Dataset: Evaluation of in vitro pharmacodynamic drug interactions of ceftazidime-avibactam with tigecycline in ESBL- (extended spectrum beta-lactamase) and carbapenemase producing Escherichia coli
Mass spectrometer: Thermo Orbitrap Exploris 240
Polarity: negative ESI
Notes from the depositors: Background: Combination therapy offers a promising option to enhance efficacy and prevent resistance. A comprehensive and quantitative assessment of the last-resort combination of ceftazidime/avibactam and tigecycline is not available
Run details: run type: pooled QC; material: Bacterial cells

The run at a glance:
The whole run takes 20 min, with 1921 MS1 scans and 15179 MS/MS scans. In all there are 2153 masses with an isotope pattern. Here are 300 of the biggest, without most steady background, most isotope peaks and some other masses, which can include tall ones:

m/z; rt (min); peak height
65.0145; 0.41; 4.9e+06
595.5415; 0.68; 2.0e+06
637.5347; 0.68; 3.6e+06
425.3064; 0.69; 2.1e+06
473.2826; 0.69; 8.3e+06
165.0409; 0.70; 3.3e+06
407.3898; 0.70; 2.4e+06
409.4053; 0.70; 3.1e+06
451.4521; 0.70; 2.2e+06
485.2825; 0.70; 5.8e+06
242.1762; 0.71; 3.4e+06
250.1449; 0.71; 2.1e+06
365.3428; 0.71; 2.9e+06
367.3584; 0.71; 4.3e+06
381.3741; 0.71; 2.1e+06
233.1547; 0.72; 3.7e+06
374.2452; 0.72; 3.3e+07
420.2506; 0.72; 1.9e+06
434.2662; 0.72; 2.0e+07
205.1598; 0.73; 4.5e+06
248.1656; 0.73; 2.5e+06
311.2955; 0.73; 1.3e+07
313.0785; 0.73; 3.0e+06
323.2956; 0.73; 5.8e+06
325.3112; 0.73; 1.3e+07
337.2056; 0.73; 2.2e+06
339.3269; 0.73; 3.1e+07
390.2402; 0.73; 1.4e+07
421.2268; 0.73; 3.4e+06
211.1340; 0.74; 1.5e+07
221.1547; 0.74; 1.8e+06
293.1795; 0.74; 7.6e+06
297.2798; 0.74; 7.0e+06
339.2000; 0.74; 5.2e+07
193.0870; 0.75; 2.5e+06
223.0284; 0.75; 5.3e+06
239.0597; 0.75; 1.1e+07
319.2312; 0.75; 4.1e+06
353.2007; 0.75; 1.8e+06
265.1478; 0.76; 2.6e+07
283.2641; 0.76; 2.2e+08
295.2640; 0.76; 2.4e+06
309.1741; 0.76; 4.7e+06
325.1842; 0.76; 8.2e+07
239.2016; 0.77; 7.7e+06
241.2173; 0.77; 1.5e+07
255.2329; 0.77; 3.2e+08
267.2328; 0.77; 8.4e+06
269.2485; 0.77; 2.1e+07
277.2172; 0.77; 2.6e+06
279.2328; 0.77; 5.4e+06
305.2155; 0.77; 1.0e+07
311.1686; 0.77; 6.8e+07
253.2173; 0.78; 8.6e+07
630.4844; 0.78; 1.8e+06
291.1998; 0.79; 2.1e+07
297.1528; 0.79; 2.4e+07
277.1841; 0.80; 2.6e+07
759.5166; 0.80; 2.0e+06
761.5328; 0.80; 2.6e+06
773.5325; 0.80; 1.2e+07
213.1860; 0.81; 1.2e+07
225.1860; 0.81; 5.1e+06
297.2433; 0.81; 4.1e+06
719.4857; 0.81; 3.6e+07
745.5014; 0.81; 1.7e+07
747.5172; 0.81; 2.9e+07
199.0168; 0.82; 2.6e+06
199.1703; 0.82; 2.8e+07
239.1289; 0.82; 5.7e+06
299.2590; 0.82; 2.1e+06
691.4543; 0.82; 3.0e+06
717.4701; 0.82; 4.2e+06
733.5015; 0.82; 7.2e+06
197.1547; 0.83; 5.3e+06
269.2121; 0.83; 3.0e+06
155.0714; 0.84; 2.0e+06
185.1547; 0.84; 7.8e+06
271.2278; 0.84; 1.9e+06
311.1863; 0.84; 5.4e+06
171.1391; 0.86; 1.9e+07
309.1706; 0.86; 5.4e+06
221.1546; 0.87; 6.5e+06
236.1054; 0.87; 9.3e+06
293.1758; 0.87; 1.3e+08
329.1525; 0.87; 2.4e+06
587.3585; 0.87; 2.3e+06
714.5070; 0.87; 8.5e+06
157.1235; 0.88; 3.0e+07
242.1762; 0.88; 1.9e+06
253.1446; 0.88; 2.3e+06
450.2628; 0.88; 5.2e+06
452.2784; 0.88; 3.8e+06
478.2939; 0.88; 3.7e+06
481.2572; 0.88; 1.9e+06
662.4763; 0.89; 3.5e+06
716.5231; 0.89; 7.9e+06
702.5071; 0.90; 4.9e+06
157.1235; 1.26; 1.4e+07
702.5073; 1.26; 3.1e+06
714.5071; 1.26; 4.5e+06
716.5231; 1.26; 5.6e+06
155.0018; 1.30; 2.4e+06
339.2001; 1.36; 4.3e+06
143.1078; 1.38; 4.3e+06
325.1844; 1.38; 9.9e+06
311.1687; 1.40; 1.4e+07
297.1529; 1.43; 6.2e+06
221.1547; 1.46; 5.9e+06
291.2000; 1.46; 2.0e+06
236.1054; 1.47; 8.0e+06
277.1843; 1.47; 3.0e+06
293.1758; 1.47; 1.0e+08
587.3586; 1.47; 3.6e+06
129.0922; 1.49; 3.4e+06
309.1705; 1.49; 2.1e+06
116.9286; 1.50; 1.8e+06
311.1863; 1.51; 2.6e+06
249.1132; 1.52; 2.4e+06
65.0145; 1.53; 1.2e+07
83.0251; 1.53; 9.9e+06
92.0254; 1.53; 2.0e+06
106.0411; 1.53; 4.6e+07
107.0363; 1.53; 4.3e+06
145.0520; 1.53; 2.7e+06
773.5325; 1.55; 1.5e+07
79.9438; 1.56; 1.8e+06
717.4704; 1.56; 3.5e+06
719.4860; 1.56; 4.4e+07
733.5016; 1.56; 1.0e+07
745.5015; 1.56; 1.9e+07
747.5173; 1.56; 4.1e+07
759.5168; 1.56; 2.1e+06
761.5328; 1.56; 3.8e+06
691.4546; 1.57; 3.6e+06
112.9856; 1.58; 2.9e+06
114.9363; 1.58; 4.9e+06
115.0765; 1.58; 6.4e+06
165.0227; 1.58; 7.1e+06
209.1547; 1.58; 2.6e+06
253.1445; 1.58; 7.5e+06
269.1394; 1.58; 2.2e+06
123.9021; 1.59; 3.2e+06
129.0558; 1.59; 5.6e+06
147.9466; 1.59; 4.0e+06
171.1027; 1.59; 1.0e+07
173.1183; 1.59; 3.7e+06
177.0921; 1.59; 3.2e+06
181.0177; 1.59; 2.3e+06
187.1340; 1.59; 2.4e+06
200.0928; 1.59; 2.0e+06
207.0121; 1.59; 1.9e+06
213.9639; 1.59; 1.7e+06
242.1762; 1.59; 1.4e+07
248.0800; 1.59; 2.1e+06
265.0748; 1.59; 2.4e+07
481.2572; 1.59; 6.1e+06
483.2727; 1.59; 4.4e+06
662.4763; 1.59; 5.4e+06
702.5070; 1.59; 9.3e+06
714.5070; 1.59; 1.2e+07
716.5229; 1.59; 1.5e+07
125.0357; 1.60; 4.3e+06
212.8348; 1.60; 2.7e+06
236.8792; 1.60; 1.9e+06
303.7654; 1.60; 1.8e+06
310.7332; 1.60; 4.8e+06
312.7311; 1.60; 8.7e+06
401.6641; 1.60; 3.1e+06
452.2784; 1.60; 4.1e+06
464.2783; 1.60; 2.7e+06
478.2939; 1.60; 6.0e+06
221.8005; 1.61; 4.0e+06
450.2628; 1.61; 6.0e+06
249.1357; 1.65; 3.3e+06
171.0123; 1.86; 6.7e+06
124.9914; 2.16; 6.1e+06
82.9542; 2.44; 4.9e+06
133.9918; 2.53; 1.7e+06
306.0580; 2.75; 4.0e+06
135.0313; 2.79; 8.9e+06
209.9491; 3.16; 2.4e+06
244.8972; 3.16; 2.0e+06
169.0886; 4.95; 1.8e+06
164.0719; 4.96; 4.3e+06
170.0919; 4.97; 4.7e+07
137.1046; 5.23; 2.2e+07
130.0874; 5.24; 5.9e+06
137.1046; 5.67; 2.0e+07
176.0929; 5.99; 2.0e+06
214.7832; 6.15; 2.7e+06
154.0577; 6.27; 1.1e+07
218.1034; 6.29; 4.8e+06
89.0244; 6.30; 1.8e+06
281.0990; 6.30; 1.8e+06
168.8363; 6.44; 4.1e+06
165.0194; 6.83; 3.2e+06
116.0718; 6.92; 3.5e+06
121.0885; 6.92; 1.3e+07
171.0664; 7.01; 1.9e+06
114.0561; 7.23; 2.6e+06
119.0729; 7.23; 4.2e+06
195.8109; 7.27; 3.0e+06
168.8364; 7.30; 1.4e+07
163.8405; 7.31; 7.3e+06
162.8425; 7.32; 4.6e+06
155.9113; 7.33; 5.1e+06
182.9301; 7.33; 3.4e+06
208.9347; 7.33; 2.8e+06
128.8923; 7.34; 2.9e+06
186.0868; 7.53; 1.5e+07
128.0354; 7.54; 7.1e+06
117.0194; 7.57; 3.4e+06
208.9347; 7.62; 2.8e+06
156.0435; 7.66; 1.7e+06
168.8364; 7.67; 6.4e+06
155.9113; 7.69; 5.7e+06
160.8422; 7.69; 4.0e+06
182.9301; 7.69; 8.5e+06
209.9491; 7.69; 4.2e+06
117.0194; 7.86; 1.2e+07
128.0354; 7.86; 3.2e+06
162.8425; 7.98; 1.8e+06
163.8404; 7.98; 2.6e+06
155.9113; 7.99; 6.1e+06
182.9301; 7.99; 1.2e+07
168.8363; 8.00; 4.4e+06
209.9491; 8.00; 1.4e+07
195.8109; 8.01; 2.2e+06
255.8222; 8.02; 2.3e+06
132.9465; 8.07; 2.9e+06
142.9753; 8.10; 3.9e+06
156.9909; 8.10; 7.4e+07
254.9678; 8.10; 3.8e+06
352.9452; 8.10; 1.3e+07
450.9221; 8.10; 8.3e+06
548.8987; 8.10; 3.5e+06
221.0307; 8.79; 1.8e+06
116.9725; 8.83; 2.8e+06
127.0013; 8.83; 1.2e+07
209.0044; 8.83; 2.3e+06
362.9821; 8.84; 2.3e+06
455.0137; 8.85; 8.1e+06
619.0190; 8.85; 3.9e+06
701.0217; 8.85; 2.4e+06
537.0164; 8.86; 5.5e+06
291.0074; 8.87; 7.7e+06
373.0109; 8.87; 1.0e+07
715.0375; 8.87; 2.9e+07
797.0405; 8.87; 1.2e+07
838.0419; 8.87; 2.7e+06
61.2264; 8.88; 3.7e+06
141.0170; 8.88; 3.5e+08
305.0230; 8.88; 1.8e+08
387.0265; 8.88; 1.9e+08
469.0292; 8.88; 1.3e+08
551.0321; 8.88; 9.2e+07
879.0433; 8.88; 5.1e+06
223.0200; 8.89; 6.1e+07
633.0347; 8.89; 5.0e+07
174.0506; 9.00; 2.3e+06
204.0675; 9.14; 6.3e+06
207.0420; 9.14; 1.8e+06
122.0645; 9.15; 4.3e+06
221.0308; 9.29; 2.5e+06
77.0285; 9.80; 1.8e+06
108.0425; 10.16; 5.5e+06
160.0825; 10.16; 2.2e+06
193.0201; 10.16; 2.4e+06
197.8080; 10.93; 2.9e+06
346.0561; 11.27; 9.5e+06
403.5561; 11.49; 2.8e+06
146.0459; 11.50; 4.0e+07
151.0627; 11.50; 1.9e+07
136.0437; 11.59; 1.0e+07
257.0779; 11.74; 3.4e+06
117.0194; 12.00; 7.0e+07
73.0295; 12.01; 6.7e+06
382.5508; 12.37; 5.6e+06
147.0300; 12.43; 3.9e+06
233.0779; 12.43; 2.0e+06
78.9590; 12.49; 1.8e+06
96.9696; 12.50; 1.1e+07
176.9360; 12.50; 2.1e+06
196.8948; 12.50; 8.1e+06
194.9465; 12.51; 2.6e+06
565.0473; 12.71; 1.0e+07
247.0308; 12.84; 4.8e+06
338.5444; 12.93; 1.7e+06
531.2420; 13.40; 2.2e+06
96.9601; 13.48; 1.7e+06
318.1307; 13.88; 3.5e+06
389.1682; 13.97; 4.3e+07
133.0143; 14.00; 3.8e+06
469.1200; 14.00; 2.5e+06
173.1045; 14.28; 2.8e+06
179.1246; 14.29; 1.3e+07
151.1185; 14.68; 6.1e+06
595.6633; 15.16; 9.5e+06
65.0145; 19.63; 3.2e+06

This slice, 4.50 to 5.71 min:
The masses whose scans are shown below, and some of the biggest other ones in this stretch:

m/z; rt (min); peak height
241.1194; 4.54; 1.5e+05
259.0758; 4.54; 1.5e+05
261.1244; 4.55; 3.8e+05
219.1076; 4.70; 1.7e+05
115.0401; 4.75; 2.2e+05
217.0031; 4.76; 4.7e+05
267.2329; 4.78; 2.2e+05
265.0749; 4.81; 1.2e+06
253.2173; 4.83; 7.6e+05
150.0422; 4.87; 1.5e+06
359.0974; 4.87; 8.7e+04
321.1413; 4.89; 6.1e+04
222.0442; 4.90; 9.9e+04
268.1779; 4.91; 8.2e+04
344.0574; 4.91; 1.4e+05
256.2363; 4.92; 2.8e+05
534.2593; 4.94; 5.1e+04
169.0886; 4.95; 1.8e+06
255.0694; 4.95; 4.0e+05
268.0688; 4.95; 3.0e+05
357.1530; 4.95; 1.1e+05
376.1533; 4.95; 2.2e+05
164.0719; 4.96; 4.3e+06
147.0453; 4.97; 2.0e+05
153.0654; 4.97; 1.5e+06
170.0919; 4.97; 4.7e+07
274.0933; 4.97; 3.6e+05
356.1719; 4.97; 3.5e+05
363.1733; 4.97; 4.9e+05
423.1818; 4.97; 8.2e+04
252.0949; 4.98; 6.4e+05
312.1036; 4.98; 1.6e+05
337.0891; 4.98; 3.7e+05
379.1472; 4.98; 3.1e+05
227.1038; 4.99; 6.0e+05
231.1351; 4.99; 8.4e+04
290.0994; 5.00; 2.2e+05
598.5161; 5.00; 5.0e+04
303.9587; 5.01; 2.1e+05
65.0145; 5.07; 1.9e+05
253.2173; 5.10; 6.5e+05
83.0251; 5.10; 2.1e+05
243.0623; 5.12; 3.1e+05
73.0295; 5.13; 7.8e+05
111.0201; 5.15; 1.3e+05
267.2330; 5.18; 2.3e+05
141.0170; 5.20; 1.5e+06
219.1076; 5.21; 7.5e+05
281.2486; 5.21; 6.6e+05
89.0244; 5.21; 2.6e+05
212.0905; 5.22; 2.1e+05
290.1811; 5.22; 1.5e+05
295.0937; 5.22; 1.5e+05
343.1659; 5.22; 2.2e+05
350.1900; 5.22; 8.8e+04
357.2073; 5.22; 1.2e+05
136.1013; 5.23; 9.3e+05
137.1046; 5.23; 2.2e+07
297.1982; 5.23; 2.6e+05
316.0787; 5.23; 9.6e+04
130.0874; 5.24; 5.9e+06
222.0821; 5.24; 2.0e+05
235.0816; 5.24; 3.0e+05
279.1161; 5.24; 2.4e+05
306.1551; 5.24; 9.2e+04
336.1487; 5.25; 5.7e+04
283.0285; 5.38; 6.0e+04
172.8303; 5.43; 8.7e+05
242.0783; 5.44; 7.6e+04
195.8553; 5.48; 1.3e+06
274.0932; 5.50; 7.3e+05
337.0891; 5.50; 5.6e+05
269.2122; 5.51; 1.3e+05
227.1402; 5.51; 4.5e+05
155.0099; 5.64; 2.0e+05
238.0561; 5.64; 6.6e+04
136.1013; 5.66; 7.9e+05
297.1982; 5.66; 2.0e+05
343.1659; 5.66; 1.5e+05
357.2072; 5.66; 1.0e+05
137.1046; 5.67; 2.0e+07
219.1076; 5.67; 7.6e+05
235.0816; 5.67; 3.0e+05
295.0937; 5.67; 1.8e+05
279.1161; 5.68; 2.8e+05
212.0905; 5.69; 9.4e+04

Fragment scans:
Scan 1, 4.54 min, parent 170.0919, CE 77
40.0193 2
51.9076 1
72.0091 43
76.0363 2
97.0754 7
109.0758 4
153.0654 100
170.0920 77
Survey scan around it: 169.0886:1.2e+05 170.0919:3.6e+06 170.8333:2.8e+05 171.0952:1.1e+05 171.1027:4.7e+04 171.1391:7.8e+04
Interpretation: Losses from the precursor: NH3 to 153.0654.

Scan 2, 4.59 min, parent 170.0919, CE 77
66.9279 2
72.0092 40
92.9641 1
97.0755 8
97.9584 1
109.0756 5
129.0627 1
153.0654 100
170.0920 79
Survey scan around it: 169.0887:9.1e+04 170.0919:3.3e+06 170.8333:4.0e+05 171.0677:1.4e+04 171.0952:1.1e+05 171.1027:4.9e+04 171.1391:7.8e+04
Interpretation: Losses from the precursor: NH3 to 153.0654.

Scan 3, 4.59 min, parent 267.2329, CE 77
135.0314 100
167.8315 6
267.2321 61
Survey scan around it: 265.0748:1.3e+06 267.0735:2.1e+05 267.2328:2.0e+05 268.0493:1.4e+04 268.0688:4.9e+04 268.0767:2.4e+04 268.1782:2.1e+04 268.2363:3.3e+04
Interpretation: Ion formula C17H31O2-; adduct and structure open. A better scan would help confirm this. Much of the strong signal is not assigned to this ion. The spectrum may be mixed.

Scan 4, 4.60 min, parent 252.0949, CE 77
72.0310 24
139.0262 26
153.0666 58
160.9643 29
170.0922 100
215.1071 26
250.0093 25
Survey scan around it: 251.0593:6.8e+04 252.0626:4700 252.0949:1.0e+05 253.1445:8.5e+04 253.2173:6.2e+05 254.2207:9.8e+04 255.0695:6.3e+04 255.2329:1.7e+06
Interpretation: Losses from the precursor: C6H12O6 to 72.0310.

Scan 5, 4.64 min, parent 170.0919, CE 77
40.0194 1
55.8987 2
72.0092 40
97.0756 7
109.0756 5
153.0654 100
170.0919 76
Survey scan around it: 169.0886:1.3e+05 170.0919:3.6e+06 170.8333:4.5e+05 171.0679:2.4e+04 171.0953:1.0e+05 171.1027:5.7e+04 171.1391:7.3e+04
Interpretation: Losses from the precursor: NH3 to 153.0654.

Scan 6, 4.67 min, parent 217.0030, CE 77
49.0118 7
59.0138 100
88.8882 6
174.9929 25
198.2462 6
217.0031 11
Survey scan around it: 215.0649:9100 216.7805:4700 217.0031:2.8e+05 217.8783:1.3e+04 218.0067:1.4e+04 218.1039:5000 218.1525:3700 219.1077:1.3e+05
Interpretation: Losses from the precursor: C2H2O to 174.9929. Ranked ion formulas (unconfirmed): C4H11O6P2- 0.16.

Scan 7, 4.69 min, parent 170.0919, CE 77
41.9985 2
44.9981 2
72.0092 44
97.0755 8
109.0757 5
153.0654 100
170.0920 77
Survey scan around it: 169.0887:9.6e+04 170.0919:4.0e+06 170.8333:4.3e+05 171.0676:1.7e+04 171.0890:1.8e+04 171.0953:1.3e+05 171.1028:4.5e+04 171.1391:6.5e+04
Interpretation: Losses from the precursor: NH3 to 153.0654.

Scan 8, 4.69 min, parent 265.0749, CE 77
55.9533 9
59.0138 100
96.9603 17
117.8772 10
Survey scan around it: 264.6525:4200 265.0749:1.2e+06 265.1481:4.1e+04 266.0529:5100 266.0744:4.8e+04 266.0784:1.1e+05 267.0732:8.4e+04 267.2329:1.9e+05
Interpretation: Tentative composition C10H17O6S-. Estimated probability 0.60.
Peaks:
  59.0138 = C2H3O2-
  96.9603 = HO4S- loss of C10H16O2

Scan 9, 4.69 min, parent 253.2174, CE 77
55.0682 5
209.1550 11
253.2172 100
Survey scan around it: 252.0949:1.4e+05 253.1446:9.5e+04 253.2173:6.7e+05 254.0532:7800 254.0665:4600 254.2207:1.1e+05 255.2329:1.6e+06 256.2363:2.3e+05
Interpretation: C16H29O2-; most likely C16H30O2 as [M-H]-. No structure assigned. A better scan would help confirm this. Estimated probability 0.73.
Peaks:
  209.1550 = C13H21O2- loss of C3H8
  253.2172 = precursor

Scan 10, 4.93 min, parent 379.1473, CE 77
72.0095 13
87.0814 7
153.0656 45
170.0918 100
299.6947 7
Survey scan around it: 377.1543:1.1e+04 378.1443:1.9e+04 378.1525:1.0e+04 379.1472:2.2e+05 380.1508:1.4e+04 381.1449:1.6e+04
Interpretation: Not annotated.

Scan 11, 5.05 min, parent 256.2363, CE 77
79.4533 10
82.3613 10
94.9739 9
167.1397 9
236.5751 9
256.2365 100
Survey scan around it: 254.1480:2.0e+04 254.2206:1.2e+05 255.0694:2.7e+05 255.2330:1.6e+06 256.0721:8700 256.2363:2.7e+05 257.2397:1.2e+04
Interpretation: Tentative composition C16H31O2-. The selected precursor is its M+1 isotope peak.

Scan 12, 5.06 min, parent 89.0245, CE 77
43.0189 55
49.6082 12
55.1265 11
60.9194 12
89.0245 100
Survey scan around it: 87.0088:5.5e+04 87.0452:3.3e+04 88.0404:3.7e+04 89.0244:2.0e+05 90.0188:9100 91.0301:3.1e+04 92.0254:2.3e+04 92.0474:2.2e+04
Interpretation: Ion formula C3H5O3-; adduct and structure open. A better scan would help confirm this. Estimated probability 0.98.
Peaks:
  43.0189 = C2H3O- loss of CH2O2
  89.0245 = precursor

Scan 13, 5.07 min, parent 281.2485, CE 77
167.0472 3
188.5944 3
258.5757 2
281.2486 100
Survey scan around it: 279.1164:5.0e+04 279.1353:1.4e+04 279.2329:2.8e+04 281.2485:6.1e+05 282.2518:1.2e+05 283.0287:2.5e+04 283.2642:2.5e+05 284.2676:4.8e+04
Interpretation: Ion formula C18H33O2-; adduct and structure open. A better scan would help confirm this.

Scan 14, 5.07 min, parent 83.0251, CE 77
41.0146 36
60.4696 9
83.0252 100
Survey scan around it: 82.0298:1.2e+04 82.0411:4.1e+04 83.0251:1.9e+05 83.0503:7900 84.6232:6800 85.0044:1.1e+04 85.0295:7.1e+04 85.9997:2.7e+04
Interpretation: C3H3N2O-; most likely C3H4N2O as [M-H]-. No structure assigned. A better scan would help confirm this. Estimated probability 0.91.
Chance of each structure for C3H4N2O [M-H]-:
  N-cyanoacetamide, CC(=O)NC#N (0.43)
  none of these (0.57)

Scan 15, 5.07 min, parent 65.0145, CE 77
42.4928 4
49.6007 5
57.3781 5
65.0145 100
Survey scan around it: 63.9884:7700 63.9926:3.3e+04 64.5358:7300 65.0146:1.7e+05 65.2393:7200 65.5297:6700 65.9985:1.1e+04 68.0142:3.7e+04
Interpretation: Tentative composition C3HN2-. A better scan would help confirm this.

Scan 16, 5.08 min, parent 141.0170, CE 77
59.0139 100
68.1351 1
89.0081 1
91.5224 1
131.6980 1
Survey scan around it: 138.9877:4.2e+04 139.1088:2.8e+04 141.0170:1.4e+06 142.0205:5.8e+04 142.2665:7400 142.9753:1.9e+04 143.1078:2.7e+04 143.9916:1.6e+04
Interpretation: Tentative composition C4H6NaO4-. Another ion of the same compound would help confirm this. Estimated probability 0.85.
Peaks:
  59.0139 = C2H3O2- loss of C2H3NaO2

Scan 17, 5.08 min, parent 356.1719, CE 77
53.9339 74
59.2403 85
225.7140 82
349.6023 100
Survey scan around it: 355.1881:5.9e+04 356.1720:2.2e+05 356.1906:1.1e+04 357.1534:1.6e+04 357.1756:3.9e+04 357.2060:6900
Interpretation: Tentative composition C17H26NO7-. A better scan would help confirm this. Much of the strong signal is not assigned to this ion.

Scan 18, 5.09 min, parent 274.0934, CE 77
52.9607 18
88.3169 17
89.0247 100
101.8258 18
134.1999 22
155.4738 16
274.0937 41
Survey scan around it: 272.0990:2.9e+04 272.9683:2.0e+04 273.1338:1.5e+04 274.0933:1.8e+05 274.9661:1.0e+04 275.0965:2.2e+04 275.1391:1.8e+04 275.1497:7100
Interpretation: C11H16NO7-; most likely C11H17NO7 as [M-H]-. No structure assigned. A better scan would help confirm this. Estimated probability 0.86.
Peaks:
  89.0247 = C3H5O3- loss of C8H11NO4
  274.0937 = precursor
Chance of each structure for C11H17NO7 [M-H]-:
  CC(O)=NC1C2OCC(O2)C(O)C1OC(C)C(=O)O (0.39)
  CC(=O)NC1C2COC(O2)C(O)C1OC(C)C(=O)O (0.25)
  none of these (0.36)

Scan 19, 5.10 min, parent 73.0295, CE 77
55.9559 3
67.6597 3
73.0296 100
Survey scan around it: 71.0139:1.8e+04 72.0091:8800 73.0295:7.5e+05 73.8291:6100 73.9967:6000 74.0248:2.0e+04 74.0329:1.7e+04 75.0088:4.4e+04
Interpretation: Ion formula C3H5O2-; adduct and structure open. A better scan would help confirm this.

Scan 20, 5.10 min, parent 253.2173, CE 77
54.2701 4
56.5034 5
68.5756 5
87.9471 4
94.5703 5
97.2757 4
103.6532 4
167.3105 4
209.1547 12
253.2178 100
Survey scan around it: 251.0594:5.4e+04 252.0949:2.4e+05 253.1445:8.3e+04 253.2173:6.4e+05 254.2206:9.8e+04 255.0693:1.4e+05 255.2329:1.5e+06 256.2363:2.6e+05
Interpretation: Ion formula C16H29O2-; adduct and structure open. A better scan would help confirm this.

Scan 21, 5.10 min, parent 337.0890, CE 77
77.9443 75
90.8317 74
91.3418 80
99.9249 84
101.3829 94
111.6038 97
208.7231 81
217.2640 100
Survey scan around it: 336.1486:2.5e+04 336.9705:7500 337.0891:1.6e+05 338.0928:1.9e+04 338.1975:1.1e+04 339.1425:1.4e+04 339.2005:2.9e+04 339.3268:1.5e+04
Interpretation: Appears at about the same time as scan 18, and together they fit one molecule, C11H17NO7, as [M-H]- there and [M+NO3]- here. That would make the ion C11H17N2O10-.

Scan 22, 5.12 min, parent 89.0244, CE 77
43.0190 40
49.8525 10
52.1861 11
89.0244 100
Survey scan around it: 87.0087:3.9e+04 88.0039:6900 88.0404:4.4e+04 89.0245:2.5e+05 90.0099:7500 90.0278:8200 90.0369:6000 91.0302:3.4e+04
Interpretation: Ion formula C3H5O3-; adduct and structure open. A better scan would help confirm this. Estimated probability 0.98.
Peaks:
  43.0190 = C2H3O- loss of CH2O2
  89.0244 = precursor

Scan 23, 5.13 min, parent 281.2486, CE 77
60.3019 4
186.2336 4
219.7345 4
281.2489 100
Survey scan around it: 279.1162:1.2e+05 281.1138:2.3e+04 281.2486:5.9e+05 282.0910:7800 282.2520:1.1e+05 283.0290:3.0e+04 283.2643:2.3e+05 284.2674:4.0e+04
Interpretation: Ion formula C18H33O2-; adduct and structure open. A better scan would help confirm this.

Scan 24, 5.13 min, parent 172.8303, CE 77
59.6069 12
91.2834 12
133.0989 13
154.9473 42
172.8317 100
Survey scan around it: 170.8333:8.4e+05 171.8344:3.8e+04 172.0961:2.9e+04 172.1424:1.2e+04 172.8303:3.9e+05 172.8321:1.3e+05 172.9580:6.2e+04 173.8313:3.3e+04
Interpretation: Reads as inorganic or metal-containing ion. A better scan would help confirm this. Estimated probability 0.78.

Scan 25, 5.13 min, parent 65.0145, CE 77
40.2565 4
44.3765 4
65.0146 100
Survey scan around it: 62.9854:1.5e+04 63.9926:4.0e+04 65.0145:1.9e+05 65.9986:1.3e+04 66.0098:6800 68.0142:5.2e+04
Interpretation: Tentative composition C3HN2-. A better scan would help confirm this.

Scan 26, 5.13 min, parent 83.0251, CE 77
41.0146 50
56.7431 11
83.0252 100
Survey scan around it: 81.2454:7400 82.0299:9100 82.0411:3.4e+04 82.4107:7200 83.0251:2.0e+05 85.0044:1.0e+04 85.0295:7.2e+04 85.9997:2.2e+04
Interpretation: Ion formula C3H3N2O-; adduct and structure open. A better scan would help confirm this. Estimated probability 0.98.
Chance of each structure for C3H4N2O [M-H]-:
  1,3-Dihydroimidazol-2-one, O=c1[nH]cc[nH]1 (0.26)
  Cyanoacetamide, N#CCC(N)=O (0.05)
  4H-1,3-oxazol-5-imine, N=C1CN=CO1 (0.04)
  none of these (0.65)

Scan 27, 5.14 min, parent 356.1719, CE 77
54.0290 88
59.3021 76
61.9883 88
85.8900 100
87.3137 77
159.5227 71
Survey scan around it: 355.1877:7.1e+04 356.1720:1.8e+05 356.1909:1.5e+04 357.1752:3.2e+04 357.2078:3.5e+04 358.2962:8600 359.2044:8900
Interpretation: Tentative composition C17H26NO7-. A better scan would help confirm this. Much of the strong signal is not assigned to this ion.

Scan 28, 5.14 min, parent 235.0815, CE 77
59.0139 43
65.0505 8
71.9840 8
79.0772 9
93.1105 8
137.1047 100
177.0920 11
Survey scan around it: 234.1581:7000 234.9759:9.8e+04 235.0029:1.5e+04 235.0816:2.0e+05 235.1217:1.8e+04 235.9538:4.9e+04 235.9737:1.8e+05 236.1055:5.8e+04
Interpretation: Losses from the precursor: H3PO4 to 137.1047.

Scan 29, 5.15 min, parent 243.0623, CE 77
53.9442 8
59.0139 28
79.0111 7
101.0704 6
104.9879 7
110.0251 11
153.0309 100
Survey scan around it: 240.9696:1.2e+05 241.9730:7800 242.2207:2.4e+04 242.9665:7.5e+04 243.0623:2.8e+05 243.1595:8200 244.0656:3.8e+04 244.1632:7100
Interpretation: Likely Pseudouridine, O=c1[nH]cc(C2OC(CO)C(O)C2O)c(=O)[nH]1 (C9H12N2O6, [M-H]-). Estimated probability 0.78.
Peaks:
  59.0139 = C2H3O2- loss of C7H8N2O4
  110.0251 = C5H4NO2- loss of C4H7NO4
  153.0309 = C6H5N2O3- loss of C3H6O3
Chance of each structure for C9H12N2O6 [M-H]-:
  Pseudouridine, O=c1[nH]cc(C2OC(CO)C(O)C2O)c(=O)[nH]1 (0.78)
  5-(3,4,5-trihydroxyoxan-2-yl)-1H-pyrimidine-2,4-dione, O=c1[nH]cc(C2OCC(O)C(O)C2O)c(=O)[nH]1 (0.03)
  none of these (0.19)

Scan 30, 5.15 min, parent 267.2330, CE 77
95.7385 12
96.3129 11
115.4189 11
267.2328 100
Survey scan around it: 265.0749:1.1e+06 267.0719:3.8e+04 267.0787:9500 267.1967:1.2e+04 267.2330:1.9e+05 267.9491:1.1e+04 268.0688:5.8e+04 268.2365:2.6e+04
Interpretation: Tentative composition C17H31O2-. A better scan would help confirm this.

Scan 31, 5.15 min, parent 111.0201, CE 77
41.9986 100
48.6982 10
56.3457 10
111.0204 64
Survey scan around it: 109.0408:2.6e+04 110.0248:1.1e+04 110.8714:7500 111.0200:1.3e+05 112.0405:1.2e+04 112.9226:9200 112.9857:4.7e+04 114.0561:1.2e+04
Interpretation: Ion formula C4H3N2O2-; adduct and structure open. A better scan would help confirm this. Estimated probability 0.98.
Peaks:
  41.9986 = CNO- loss of C3H3NO
  111.0204 = precursor

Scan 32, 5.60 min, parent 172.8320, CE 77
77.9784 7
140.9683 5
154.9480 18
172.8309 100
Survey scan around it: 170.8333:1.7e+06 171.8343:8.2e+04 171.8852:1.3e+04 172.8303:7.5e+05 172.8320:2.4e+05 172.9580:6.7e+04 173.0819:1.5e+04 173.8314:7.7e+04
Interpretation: Reads as inorganic or metal-containing ion. A better scan would help confirm this. Estimated probability 0.78.

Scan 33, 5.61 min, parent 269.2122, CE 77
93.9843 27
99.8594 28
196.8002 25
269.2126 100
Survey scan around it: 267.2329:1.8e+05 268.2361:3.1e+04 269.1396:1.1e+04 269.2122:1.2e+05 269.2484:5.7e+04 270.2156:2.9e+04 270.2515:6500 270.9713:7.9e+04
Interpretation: Tentative composition C16H29O3-.

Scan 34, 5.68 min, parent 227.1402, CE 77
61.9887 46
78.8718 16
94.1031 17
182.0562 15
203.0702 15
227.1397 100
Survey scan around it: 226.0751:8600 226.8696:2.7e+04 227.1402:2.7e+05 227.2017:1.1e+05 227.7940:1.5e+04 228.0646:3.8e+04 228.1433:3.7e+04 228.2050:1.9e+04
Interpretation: Ion formula C11H19N2O3-; adduct and structure open. A better scan would help confirm this.

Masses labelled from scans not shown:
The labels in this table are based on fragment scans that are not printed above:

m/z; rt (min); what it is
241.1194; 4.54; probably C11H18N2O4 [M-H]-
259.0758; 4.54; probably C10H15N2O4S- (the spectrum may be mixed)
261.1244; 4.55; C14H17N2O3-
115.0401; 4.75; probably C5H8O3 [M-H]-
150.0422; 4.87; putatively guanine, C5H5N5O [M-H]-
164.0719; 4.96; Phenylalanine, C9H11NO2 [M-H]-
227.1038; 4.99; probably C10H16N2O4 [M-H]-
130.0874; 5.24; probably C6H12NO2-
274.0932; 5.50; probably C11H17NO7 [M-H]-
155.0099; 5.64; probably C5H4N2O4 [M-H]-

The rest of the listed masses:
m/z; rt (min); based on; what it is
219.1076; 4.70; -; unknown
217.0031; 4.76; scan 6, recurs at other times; unknown (perhaps background, or a peak's tail)
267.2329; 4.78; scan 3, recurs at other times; probably C17H31O2- (the spectrum may be mixed) (perhaps background, or a peak's tail)
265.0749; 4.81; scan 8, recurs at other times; tentatively C10H17O6S- (perhaps background, or a peak's tail)
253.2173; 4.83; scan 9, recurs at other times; probably C16H30O2 [M-H]- (perhaps background, or a peak's tail)
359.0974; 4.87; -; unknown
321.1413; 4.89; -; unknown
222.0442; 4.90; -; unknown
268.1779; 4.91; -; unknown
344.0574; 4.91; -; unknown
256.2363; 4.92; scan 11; perhaps an isotope peak of C16H31O2-
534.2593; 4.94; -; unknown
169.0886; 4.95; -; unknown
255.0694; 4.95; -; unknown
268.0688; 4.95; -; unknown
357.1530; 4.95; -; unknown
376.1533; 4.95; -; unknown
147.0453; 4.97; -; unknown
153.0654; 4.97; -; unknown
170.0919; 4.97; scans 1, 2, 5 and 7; unknown
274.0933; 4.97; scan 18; probably C11H17NO7 [M-H]-
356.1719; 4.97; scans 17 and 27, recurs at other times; tentatively C17H26NO7- (the spectrum may be mixed) (perhaps background, or a peak's tail)
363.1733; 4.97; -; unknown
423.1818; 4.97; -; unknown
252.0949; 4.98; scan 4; unknown
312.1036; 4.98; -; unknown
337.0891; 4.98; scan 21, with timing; probably [M+NO3]- of the molecule that gives 274.0933 (C11H17NO7)
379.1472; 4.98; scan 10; unknown
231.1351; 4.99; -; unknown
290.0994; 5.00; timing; probably [M+NO3]- of the molecule that gives 227.1038 (C10H16N2O4)
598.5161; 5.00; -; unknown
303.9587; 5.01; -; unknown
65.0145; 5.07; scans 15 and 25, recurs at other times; tentatively C3HN2- (perhaps background, or a peak's tail)
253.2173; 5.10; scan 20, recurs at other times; probably C16H29O2- (perhaps background, or a peak's tail)
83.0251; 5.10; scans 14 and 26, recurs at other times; probably C3H4N2O [M-H]- (perhaps background, or a peak's tail)
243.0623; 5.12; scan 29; likely Pseudouridine, C9H12N2O6 [M-H]-
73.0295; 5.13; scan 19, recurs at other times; probably C3H5O2- (perhaps background, or a peak's tail)
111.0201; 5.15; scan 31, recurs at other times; probably C4H3N2O2- (perhaps background, or a peak's tail)
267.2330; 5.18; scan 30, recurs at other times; tentatively C17H31O2- (perhaps background, or a peak's tail)
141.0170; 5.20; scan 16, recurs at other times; tentatively C4H6NaO4- (perhaps background, or a peak's tail)
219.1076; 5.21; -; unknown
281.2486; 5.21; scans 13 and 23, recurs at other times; probably C18H33O2- (perhaps background, or a peak's tail)
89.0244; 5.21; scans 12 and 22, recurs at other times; probably C3H5O3- (perhaps background, or a peak's tail)
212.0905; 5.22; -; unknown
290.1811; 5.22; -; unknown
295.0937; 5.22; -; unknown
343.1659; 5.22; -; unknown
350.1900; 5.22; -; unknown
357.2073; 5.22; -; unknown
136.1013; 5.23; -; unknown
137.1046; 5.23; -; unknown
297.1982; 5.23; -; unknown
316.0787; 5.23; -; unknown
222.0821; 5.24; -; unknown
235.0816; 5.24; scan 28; unknown
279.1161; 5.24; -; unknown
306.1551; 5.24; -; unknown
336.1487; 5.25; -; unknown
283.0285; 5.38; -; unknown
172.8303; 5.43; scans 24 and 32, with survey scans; probably an isotope peak of 170.8333
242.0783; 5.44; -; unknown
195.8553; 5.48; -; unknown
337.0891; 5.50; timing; probably [M+NO3]- of the molecule that gives 274.0932 (C11H17NO7)
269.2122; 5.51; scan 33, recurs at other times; tentatively C16H29O3- (perhaps background, or a peak's tail)
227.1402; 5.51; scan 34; probably C11H19N2O3-
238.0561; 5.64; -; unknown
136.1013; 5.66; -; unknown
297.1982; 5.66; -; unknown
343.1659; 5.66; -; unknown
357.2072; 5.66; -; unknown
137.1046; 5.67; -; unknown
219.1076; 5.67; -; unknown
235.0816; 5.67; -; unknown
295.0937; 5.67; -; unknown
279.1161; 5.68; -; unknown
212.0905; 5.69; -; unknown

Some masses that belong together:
- At 4.97 min, 2 masses probably come from one molecule, C11H17NO7: 274.0933 [M-H]- and 337.0891 [M+NO3]-.
- At 4.99 min, 2 masses probably come from one molecule, C10H16N2O4: 227.1038 [M-H]- and 290.0994 [M+NO3]-.
- At 5.50 min, 2 masses probably come from one molecule, C11H17NO7: 274.0932 [M-H]- and 337.0891 [M+NO3]-.